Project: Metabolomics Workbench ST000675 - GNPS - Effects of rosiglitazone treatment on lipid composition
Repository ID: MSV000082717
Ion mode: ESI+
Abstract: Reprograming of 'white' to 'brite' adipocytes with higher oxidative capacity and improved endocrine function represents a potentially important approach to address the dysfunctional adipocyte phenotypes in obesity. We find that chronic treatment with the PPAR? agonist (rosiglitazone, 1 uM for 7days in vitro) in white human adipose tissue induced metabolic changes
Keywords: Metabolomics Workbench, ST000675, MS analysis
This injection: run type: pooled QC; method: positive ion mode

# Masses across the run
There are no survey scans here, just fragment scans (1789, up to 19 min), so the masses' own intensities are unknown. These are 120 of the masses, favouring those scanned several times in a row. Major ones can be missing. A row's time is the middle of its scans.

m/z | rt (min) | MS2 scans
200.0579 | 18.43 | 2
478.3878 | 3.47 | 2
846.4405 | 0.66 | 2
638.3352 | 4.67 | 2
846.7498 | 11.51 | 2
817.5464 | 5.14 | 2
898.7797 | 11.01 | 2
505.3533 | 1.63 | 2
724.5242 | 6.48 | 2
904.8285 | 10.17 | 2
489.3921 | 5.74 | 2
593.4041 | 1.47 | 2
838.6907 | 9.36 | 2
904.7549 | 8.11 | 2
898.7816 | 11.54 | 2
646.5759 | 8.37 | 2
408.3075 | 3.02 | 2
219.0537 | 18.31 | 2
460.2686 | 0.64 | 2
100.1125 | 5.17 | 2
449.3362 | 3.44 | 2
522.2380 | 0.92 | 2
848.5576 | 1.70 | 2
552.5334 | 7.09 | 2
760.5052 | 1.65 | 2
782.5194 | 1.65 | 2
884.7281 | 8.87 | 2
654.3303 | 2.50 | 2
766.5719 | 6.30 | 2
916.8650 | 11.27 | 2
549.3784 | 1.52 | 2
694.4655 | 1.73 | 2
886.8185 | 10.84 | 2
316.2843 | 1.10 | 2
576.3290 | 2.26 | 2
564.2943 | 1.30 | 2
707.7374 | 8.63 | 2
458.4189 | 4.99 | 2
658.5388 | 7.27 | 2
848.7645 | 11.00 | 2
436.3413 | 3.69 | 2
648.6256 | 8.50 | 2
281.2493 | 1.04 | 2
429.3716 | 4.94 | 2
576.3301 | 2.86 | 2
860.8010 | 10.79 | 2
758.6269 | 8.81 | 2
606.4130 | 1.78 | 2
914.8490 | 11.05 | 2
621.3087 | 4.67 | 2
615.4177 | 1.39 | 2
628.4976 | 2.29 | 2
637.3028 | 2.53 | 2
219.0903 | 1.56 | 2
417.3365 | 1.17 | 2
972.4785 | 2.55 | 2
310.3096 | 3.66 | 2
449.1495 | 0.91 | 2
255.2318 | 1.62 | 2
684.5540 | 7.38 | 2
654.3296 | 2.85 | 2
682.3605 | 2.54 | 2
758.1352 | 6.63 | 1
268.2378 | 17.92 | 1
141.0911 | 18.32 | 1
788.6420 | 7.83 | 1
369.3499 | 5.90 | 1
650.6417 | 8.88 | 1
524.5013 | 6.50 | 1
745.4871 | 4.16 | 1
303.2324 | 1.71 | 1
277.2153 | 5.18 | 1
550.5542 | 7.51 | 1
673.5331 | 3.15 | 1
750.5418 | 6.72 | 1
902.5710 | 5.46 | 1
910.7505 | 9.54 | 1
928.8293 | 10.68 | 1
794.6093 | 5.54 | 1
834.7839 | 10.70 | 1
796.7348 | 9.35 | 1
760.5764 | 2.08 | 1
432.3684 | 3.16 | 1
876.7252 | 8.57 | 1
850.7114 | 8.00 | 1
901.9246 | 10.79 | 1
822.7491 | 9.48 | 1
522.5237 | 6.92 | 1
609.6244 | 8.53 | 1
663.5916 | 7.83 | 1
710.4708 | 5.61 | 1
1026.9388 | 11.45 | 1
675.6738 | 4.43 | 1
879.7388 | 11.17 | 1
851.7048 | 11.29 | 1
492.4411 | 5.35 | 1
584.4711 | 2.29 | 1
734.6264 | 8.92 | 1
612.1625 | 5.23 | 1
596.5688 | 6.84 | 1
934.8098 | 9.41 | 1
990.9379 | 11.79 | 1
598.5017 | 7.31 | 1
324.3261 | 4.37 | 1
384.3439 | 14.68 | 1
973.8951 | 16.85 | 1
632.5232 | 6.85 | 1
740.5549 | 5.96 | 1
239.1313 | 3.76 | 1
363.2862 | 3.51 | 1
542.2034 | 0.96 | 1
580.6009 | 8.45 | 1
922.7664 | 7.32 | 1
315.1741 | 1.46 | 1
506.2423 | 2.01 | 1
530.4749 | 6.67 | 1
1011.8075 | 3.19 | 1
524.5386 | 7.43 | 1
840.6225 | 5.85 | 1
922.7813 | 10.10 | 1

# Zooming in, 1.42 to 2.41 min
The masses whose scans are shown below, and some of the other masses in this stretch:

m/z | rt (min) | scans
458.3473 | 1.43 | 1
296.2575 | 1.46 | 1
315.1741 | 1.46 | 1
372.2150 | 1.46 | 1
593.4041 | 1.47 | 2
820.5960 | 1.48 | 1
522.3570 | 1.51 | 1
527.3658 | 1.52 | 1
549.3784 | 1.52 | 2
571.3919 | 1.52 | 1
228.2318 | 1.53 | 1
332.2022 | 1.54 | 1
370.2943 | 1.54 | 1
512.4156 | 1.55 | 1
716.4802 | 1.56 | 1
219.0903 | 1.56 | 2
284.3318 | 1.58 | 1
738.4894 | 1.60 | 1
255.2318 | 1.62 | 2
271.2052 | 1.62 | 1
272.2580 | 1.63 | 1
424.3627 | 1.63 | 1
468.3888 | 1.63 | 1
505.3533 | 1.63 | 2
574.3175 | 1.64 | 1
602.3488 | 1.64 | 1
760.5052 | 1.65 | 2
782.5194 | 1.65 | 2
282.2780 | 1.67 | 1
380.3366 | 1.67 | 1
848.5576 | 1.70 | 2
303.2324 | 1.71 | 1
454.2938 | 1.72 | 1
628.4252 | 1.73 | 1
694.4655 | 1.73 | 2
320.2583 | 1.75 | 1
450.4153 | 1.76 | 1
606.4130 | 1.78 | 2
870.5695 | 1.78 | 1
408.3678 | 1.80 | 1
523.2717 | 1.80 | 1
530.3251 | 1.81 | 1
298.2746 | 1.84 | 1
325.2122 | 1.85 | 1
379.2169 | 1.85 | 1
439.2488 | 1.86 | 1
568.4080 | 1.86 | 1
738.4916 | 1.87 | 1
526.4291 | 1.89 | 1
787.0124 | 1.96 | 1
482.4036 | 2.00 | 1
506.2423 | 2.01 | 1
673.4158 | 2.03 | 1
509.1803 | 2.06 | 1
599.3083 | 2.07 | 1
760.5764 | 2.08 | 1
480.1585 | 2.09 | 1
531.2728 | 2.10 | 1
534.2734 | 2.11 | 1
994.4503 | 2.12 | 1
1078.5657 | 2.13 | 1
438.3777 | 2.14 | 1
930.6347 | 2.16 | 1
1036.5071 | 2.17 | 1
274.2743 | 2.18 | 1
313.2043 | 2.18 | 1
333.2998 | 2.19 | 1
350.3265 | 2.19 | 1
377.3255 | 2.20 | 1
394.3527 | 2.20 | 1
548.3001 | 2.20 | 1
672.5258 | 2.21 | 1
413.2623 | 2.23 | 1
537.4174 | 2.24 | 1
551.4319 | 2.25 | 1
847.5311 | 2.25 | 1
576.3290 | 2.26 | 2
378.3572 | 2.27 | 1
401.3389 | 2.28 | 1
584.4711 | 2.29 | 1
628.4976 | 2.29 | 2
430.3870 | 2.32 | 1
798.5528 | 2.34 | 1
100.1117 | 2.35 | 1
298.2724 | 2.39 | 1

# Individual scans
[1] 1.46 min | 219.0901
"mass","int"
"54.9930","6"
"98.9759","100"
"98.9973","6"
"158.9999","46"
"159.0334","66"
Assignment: Reads as metal adduct ion.

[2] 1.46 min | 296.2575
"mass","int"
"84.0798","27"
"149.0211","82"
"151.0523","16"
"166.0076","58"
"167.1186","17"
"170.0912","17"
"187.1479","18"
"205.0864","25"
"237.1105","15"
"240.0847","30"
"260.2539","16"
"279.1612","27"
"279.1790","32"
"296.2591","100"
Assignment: Ion formula probably C18H34NO2+. Much of the strong signal is not assigned to this ion.

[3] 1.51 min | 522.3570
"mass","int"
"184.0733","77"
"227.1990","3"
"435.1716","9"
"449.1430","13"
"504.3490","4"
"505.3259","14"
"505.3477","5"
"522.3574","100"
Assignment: The ion is C26H53NO7P+. This scan alone may not settle the call.
Fragment ions: 184.0733 C5H15NO4P+ | 505.3259 C26H50O7P+ (NH3 lost) | 522.3574 C26H53NO7P+ precursor

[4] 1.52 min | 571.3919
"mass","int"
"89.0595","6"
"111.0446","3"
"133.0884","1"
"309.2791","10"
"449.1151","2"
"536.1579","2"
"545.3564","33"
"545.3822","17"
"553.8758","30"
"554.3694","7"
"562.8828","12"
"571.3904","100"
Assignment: Losses from the precursor: NH3 to 554.3694. By mass alone: 111.0446 C6H7O2+, 89.0595 C4H9O2+. No formula scored well. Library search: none.

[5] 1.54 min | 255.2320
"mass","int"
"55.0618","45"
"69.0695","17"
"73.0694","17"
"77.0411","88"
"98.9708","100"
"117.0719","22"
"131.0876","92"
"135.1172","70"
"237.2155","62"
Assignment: By mass alone: 69.0695 C5H9+. No formula scored well. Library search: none.

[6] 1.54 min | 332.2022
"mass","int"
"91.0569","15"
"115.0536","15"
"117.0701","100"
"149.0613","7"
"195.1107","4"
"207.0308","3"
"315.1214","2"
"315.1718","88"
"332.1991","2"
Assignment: By mass alone: 117.0701 C9H9+, 115.0536 C9H7+. No formula scored well. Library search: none.

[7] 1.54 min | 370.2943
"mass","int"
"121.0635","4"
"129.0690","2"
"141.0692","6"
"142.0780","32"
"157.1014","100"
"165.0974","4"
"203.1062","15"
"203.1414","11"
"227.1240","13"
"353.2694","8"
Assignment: Ion formula probably C21H40NO4+.
Fragment ions: 141.0692 C11H9+ | 142.0780 C11H10+• | 157.1014 C12H13+ | 203.1062 C13H15O2+ | 353.2694 C21H37O4+ (NH3 lost)
Possible structures for C21H36O4 [M+NH4]+ (probability): 2-[2-[2-(4-nonylphenoxy)ethoxy]ethoxy]ethanol, CCCCCCCCCc1ccc(OCCOCCOCCO)cc1: 0.21 | CCCCCCC(C)(C)c1ccc(OCCOCCOCCO)cc1: 0.04 | not listed: 0.75

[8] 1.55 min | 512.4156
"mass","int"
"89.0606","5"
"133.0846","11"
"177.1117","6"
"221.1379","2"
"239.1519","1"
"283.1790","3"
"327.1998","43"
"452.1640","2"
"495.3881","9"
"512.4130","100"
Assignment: Likely formula C26H54O8 ([M+NH4]+, ion C26H58NO8+). Likely class: Organooxygen compounds.
Fragment ions: 89.0606 C4H9O2+ | 177.1117 C8H17O4+ | 221.1379 C10H21O5+ | 327.1998 C14H31O8+ (C12H27N lost) | 495.3881 C26H55O8+ (NH3 lost) | 512.4130 C26H58NO8+ precursor
Possible structures for C26H54O8 [M+NH4]+ (probability): Dodecylheptaglycol, CCCCCCCCCCCCOCCOCCOCCOCCOCCOCCOCCO: 0.18 | CCCCCCCCCCC(C)OCCOCCOCCOCCOCCOCCOCCO (in silico): 0.07 | CCCCCCCC(CCCC)OCCOCCOCCOCCOCCOCCOCCO: 0.06 | not listed: 0.69

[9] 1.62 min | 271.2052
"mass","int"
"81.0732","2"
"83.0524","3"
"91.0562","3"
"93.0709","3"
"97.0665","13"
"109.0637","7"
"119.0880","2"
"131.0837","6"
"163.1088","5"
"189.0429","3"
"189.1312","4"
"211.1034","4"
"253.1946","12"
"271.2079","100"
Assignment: Losses from the precursor: H2O to 253.1946. No formula scored well. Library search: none.

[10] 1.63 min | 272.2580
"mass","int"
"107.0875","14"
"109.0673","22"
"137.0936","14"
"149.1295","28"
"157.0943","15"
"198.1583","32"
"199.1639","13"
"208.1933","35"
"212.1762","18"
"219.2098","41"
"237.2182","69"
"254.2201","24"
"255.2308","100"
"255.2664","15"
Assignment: No formula scored well. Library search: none.

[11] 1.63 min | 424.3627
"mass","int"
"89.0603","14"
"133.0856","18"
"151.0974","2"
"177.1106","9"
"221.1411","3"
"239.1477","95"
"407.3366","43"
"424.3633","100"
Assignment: Likely Laureth-5, CCCCCCCCCCCCOCCOCCOCCOCCOCCO or a close isomer (C22H46O6, [M+NH4]+). Likely class: Organooxygen compounds.
Fragment ions: 239.1477 C10H23O6+ (C12H27N lost) | 407.3366 C22H47O6+ (NH3 lost) | 424.3633 C22H50NO6+ precursor

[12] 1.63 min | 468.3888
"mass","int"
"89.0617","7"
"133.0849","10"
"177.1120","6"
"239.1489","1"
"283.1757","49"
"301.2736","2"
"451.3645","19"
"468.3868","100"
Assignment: Likely formula C24H50O7 ([M+NH4]+, ion C24H54NO7+).
Fragment ions: 283.1757 C12H27O7+ (C12H27N lost) | 451.3645 C24H51O7+ (NH3 lost) | 468.3868 C24H54NO7+ precursor
Possible structures for C24H50O7 [M+NH4]+ (probability): Hexaethylene glycol monododecyl ether, CCCCCCCCCCCCOCCOCCOCCOCCOCCOCCO: 0.45 | CCCCCCCCCCC(C)OCCOCCOCCOCCOCCOCCO (in silico): 0.04 | CCCCCCCC(CCCC)OCCOCCOCCOCCOCCOCCO: 0.03 | not listed: 0.48

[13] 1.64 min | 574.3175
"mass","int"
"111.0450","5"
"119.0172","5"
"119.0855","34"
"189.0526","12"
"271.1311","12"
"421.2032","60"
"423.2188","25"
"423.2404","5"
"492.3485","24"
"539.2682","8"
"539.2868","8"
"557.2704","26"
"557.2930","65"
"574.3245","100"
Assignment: Losses from the precursor: NH3 to 557.2930. By mass alone: 119.0855 C9H11+, 111.0450 C6H7O2+. No formula scored well. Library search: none.

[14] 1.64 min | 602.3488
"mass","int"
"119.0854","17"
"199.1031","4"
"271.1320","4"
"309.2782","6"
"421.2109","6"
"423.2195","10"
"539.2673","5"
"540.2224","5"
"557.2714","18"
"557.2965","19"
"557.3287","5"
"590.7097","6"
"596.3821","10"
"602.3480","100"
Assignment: Losses from the precursor: CH3NO to 557.3287. By mass alone: 119.0854 C9H11+. No formula scored well. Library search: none.

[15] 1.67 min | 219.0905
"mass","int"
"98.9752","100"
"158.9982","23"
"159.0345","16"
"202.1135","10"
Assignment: Reads as metal adduct ion.

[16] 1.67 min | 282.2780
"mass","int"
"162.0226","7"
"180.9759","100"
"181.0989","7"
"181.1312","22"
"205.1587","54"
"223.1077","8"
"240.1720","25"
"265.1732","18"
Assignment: Ion formula probably C18H36NO+.

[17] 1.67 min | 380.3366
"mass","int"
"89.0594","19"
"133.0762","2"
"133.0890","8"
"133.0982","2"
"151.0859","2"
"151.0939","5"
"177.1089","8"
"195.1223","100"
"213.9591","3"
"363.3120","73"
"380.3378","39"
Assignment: Likely 3,6,9,12-Tetraoxatetracosan-1-ol, CCCCCCCCCCCCOCCOCCOCCOCCO or a close isomer (C20H42O5, [M+NH4]+). Likely class: Organooxygen compounds.
Fragment ions: 195.1223 C8H19O5+ (C12H27N lost) | 363.3120 C20H43O5+ (NH3 lost) | 380.3378 C20H46NO5+ precursor

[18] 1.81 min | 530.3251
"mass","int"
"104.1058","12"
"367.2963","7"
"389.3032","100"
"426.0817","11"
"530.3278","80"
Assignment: Fragments are those of a lysophosphatidylethanolamine. Mass fits LPE 22:4, C27H48NO7P, as [M+H]+. The chain is known only by its carbons and double bonds.
Fragment ions: 367.2963 C19H44O4P+ (C8H5NO3 lost) | 389.3032 C25H41O3+ (C2H8NO4P lost) | 530.3278 C27H49NO7P+ precursor

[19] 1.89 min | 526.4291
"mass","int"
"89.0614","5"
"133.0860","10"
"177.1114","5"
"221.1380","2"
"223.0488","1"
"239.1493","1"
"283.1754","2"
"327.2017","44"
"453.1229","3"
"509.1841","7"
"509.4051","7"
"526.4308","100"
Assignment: Likely formula C27H56O8 ([M+NH4]+, ion C27H60NO8+). Likely class: Organooxygen compounds.
Fragment ions: 283.1754 C12H27O7+ | 327.2017 C14H31O8+ (C13H29N lost) | 509.4051 C27H57O8+ (NH3 lost) | 526.4308 C27H60NO8+ precursor

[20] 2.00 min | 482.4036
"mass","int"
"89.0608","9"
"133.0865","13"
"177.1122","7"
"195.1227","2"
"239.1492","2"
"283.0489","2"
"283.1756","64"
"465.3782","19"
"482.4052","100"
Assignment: Likely formula C25H52O7 ([M+NH4]+, ion C25H56NO7+). Likely class: Organooxygen compounds.
Fragment ions: 283.1756 C12H27O7+ (C13H29N lost) | 465.3782 C25H53O7+ (NH3 lost) | 482.4052 C25H56NO7+ precursor
Possible structures for C25H52O7 [M+NH4]+ (probability): CCCCCCCCCCCCCOCCOCCOCCOCCOCCOCCO: 0.22 | CCCCCCCCCCCC(C)OCCOCCOCCOCCOCCOCCO (in silico): 0.10 | not listed: 0.68

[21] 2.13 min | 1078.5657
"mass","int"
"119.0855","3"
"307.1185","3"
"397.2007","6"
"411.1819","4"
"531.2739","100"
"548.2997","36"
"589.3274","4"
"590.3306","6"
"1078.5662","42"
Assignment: Ion formula probably C66H80NO12+. Another ion of the same compound would help confirm this. Much of the strong signal is not assigned to this ion.

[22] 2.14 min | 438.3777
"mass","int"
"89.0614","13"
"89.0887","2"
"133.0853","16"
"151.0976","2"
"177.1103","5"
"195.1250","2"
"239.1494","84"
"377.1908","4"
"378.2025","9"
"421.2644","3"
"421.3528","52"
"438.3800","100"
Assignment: Likely formula C23H48O6 ([M+NH4]+, ion C23H52NO6+). Likely class: Organooxygen compounds.
Fragment ions: 239.1494 C10H23O6+ (C13H29N lost) | 421.3528 C23H49O6+ (NH3 lost) | 438.3800 C23H52NO6+ precursor
Possible structures for C23H48O6 [M+NH4]+ (probability): 2-[2-[2-[2-(2-tridecoxyethoxy)ethoxy]ethoxy]ethoxy]ethanol, CCCCCCCCCCCCCOCCOCCOCCOCCOCCO: 0.20 | CCCCCCCCCCCC(C)OCCOCCOCCOCCOCCO (in silico): 0.08 | CC(C)CC(C)CCCC(C)CCOCCOCCOCCOCCOCCO: 0.03 | not listed: 0.69

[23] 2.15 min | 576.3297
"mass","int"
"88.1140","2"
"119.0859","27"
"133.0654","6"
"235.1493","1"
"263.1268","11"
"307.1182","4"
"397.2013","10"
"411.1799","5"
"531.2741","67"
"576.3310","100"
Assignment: Losses from the precursor: C2H7N to 531.2741. By mass alone: 119.0859 C9H11+. Tentative formulas, best first: C35H46NO6+ 0.28; C28H51NO9P+ 0.10. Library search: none.

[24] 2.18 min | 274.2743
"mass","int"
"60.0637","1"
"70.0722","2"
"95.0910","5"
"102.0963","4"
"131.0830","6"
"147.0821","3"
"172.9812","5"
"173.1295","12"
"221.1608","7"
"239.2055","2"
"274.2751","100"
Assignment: Ion formula probably C16H36NO2+. This scan alone may not settle the call.

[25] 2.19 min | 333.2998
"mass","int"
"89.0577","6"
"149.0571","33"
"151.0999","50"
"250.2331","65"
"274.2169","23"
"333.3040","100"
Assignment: Ion formula probably C19H41O4+. Another ion of the same compound would help confirm this.

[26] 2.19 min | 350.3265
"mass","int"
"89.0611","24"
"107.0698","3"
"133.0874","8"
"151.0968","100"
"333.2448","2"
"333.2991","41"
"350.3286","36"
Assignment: Tentatively 2-[2-(2-tridecoxyethoxy)ethoxy]ethanol, CCCCCCCCCCCCCOCCOCCOCCO or a related isomer (C19H40O4, [M+NH4]+). Likely class: Organooxygen compounds.
Fragment ions: 151.0968 C6H15O4+ (C13H29N lost) | 333.2991 C19H41O4+ (NH3 lost) | 350.3286 C19H44NO4+ precursor

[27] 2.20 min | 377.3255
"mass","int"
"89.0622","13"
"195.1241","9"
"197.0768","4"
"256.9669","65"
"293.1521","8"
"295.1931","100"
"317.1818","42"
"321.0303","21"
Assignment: Ion formula probably C21H45O5+. This scan alone may not settle the call.

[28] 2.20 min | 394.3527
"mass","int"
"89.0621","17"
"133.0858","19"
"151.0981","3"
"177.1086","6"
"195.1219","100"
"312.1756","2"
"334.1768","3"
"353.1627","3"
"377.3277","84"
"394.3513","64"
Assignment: Likely formula C21H44O5 ([M+NH4]+, ion C21H48NO5+). Likely class: Organooxygen compounds.
Fragment ions: 195.1219 C8H19O5+ (C13H29N lost) | 377.3277 C21H45O5+ (NH3 lost) | 394.3513 C21H48NO5+ precursor
Possible structures for C21H44O5 [M+NH4]+ (probability): 2-[2-[2-(2-tridecoxyethoxy)ethoxy]ethoxy]ethanol, CCCCCCCCCCCCCOCCOCCOCCOCCO: 0.26 | 2-[2-[2-[2-(11-methyldodecoxy)ethoxy]ethoxy]ethoxy]ethanol, CC(C)CCCCCCCCCCOCCOCCOCCOCCO: 0.03 | not listed: 0.71

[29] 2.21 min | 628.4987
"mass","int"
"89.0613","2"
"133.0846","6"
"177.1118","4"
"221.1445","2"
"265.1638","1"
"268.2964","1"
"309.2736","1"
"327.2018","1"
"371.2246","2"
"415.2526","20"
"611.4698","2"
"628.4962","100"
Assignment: Tentatively CCCCCCCCCCCCCCOCCOCCOCCOCCOCCOCCOCCOCCOCCO or a related isomer (C32H66O10, [M+NH4]+).
Fragment ions: 177.1118 C8H17O4+ | 327.2018 C14H31O8+ | 415.2526 C18H39O10+ | 611.4698 C32H67O10+ (NH3 lost) | 628.4962 C32H70NO10+ precursor
Possible structures for C32H66O10 [M+NH4]+ (probability): CCCCCCCCCCCCCCOCCOCCOCCOCCOCCOCCOCCOCCOCCO: 0.44 | CCCCCCCCCCCCC(C)OCCOCCOCCOCCOCCOCCOCCOCCOCCO (in silico): 0.03 | not listed: 0.53

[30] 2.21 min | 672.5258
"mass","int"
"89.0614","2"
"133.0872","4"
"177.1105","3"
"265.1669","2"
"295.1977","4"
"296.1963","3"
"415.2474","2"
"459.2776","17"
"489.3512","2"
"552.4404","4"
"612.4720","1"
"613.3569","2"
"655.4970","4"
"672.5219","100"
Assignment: Ion formula probably C34H74NO11+.
Fragment ions: 296.1963 C17H28O4+• | 459.2776 C20H43O11+ | 552.4404 C33H60O6+• | 655.4970 C34H71O11+ (NH3 lost) | 672.5219 C34H74NO11+ precursor

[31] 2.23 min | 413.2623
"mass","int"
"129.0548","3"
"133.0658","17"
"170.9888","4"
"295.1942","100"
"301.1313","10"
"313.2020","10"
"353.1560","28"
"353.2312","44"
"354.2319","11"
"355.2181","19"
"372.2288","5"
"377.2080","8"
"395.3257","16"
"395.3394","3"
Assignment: Tentative formulas, best first: C21H37N2O6+ 0.09. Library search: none.

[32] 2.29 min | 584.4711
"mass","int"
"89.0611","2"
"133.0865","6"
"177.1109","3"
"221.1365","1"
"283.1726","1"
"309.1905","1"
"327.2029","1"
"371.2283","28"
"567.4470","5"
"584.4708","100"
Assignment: Tentatively CCCCCCCCCCCCCCOCCOCCOCCOCCOCCOCCOCCOCCO or a related isomer (C30H62O9, [M+NH4]+). Likely class: Organooxygen compounds.
Fragment ions: 133.0865 C6H13O3+ | 327.2029 C14H31O8+ | 371.2283 C16H35O9+ | 567.4470 C30H63O9+ (NH3 lost) | 584.4708 C30H66NO9+ precursor
Possible structures for C30H62O9 [M+NH4]+ (probability): CCCCCCCCCCCCCCOCCOCCOCCOCCOCCOCCOCCOCCO: 0.39 | CCCCCCCCCCCCC(C)OCCOCCOCCOCCOCCOCCOCCOCCO (in silico): 0.05 | not listed: 0.56

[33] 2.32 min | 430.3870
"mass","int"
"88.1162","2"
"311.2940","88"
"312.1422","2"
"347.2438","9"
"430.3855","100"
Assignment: Tentative formulas, best first: C25H52NO4+ 0.62. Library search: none.

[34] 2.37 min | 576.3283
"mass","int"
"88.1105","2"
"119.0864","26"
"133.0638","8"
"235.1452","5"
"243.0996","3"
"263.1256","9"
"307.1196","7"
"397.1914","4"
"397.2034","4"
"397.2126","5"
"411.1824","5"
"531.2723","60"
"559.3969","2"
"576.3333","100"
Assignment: Losses from the precursor: C2H7N to 531.2723. By mass alone: 119.0864 C9H11+. No formula scored well. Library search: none.

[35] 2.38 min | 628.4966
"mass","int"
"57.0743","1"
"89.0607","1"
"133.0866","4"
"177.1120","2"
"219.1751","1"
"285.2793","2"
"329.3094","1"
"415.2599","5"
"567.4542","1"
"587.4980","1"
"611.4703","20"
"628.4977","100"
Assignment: Likely formula C32H66O10 ([M+NH4]+, ion C32H70NO10+). Likely class: Organooxygen compounds.
Fragment ions: 89.0607 C4H9O2+ | 133.0866 C6H13O3+ | 177.1120 C8H17O4+ | 285.2793 C18H37O2+ | 611.4703 C32H67O10+ (NH3 lost) | 628.4977 C32H70NO10+ precursor
Possible structures for C32H66O10 [M+NH4]+ (probability): CCCCCCCCCCCCCCOCCOCCOCCOCCOCCOCCOCCOCCOCCO: 0.46 | not listed: 0.54

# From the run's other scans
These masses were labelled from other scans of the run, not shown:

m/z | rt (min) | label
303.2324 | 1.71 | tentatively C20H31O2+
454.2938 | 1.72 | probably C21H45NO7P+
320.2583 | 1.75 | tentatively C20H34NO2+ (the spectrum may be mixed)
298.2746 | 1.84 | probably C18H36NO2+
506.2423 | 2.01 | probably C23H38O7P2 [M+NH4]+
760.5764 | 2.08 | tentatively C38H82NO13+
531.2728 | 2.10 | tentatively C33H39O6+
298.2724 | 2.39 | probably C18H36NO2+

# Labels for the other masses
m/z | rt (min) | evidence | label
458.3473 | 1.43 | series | likely a PEG-type polymer or detergent, in a series 44.026 Da apart in neutral mass
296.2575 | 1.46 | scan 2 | tentatively C18H34NO2+ (the spectrum may be mixed)
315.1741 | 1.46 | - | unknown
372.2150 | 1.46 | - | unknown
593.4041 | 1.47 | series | likely a PEG-type polymer or detergent, in a series 44.026 Da apart in neutral mass
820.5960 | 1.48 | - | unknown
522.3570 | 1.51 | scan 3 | probably C26H53NO7P+
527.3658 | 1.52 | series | likely a PEG-type polymer or detergent, in a series 44.026 Da apart in neutral mass
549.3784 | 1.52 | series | likely a PEG-type polymer or detergent, in a series 44.026 Da apart in neutral mass
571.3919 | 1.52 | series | likely a PEG-type polymer or detergent, in a series 44.026 Da apart in neutral mass
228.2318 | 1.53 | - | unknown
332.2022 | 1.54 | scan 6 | unknown
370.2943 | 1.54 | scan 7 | tentatively C21H40NO4+, in a PEG-type series, so probably a contaminant
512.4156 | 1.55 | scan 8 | probably C26H54O8 [M+NH4]+, in a PEG-type series, so probably a contaminant
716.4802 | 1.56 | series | likely a PEG-type polymer or detergent, in a series 44.026 Da apart in neutral mass
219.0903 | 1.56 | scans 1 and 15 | probably a metal adduct ion
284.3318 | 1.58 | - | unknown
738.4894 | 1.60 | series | likely a PEG-type polymer or detergent, in a series 44.026 Da apart in neutral mass
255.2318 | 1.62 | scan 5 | unknown
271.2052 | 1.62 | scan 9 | unknown
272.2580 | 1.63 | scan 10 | unknown
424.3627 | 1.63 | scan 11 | likely Laureth-5 or an isomer, C22H46O6 [M+NH4]+, usually a lab contaminant
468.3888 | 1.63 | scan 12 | probably C24H50O7 [M+NH4]+, in a PEG-type series, so probably a contaminant
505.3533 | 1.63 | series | likely a PEG-type polymer or detergent, in a series 44.026 Da apart in neutral mass
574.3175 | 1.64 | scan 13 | unknown
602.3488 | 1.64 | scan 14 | unknown
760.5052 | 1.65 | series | likely a PEG-type polymer or detergent, in a series 44.026 Da apart in neutral mass
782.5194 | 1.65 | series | likely a PEG-type polymer or detergent, in a series 44.026 Da apart in neutral mass
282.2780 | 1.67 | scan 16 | tentatively C18H36NO+
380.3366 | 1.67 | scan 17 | likely 3,6,9,12-Tetraoxatetracosan-1-ol or an isomer, C20H42O5 [M+NH4]+, usually a lab contaminant
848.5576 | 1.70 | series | likely a PEG-type polymer or detergent, in a series 44.026 Da apart in neutral mass
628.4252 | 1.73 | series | likely a PEG-type polymer or detergent, in a series 44.026 Da apart in neutral mass
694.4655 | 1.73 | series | likely a PEG-type polymer or detergent, in a series 44.026 Da apart in neutral mass
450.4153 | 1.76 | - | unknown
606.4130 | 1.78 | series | likely a PEG-type polymer or detergent, in a series 44.026 Da apart in neutral mass
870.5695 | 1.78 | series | likely a PEG-type polymer or detergent, in a series 44.026 Da apart in neutral mass
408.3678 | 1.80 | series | likely a PEG-type polymer or detergent, in a series 44.026 Da apart in neutral mass
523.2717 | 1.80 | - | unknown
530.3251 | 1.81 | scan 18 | LPE 22:4, C27H48NO7P [M+H]+
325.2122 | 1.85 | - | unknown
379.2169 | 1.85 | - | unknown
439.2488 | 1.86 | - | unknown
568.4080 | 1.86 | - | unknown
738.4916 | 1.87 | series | likely a PEG-type polymer or detergent, in a series 44.026 Da apart in neutral mass
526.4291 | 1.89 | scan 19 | probably C27H56O8 [M+NH4]+, in a PEG-type series, so probably a contaminant
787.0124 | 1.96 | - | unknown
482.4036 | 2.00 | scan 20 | probably C25H52O7 [M+NH4]+, in a PEG-type series, so probably a contaminant
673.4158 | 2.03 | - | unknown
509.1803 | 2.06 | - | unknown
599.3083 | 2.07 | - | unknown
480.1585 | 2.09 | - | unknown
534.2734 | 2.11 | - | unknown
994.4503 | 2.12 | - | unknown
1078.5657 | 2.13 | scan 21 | tentatively C66H80NO12+ (the spectrum may be mixed)
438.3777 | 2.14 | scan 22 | probably C23H48O6 [M+NH4]+, in a PEG-type series, so probably a contaminant
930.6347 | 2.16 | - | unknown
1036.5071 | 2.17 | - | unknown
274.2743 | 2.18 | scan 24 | tentatively C16H36NO2+
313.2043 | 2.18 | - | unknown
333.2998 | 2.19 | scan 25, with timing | probably [M+H]+ of the molecule that gives 350.3265 (tentatively 2-[2-(2-tridecoxyethoxy)ethoxy]ethanol or an isomer), usually a lab contaminant
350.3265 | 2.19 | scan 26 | tentatively 2-[2-(2-tridecoxyethoxy)ethoxy]ethanol or an isomer, C19H40O4 [M+NH4]+, usually a lab contaminant
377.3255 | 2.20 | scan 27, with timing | probably [M+H]+ of the molecule that gives 394.3527 (C21H44O5), in a PEG-type series, so probably a contaminant
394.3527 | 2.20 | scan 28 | probably C21H44O5 [M+NH4]+, in a PEG-type series, so probably a contaminant
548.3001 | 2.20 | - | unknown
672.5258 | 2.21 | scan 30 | tentatively C34H74NO11+, in a PEG-type series, so probably a contaminant
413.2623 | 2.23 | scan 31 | unknown
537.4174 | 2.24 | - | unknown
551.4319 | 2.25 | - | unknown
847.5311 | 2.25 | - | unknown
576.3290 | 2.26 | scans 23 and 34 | unknown
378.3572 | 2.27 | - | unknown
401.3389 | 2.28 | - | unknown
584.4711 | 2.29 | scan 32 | tentatively CCCCCCCCCCCCCCOCCOCCOCCOCCOCCOCCOCCOCCO or an isomer, C30H62O9 [M+NH4]+, usually a lab contaminant
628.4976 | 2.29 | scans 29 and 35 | tentatively CCCCCCCCCCCCCCOCCOCCOCCOCCOCCOCCOCCOCCOCCO or an isomer, C32H66O10 [M+NH4]+, usually a lab contaminant
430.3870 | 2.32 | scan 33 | unknown
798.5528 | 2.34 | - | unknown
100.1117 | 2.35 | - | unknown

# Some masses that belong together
- At 2.19 min, 2 masses probably come from one molecule, tentatively 2-[2-(2-tridecoxyethoxy)ethoxy]ethanol or an isomer (C19H40O4), usually a lab contaminant: 350.3265 [M+NH4]+ and 333.2998 [M+H]+.
- At 2.20 min, 2 masses probably come from one molecule, C21H44O5, in a PEG-type series, so probably a contaminant: 394.3527 [M+NH4]+ and 377.3255 [M+H]+.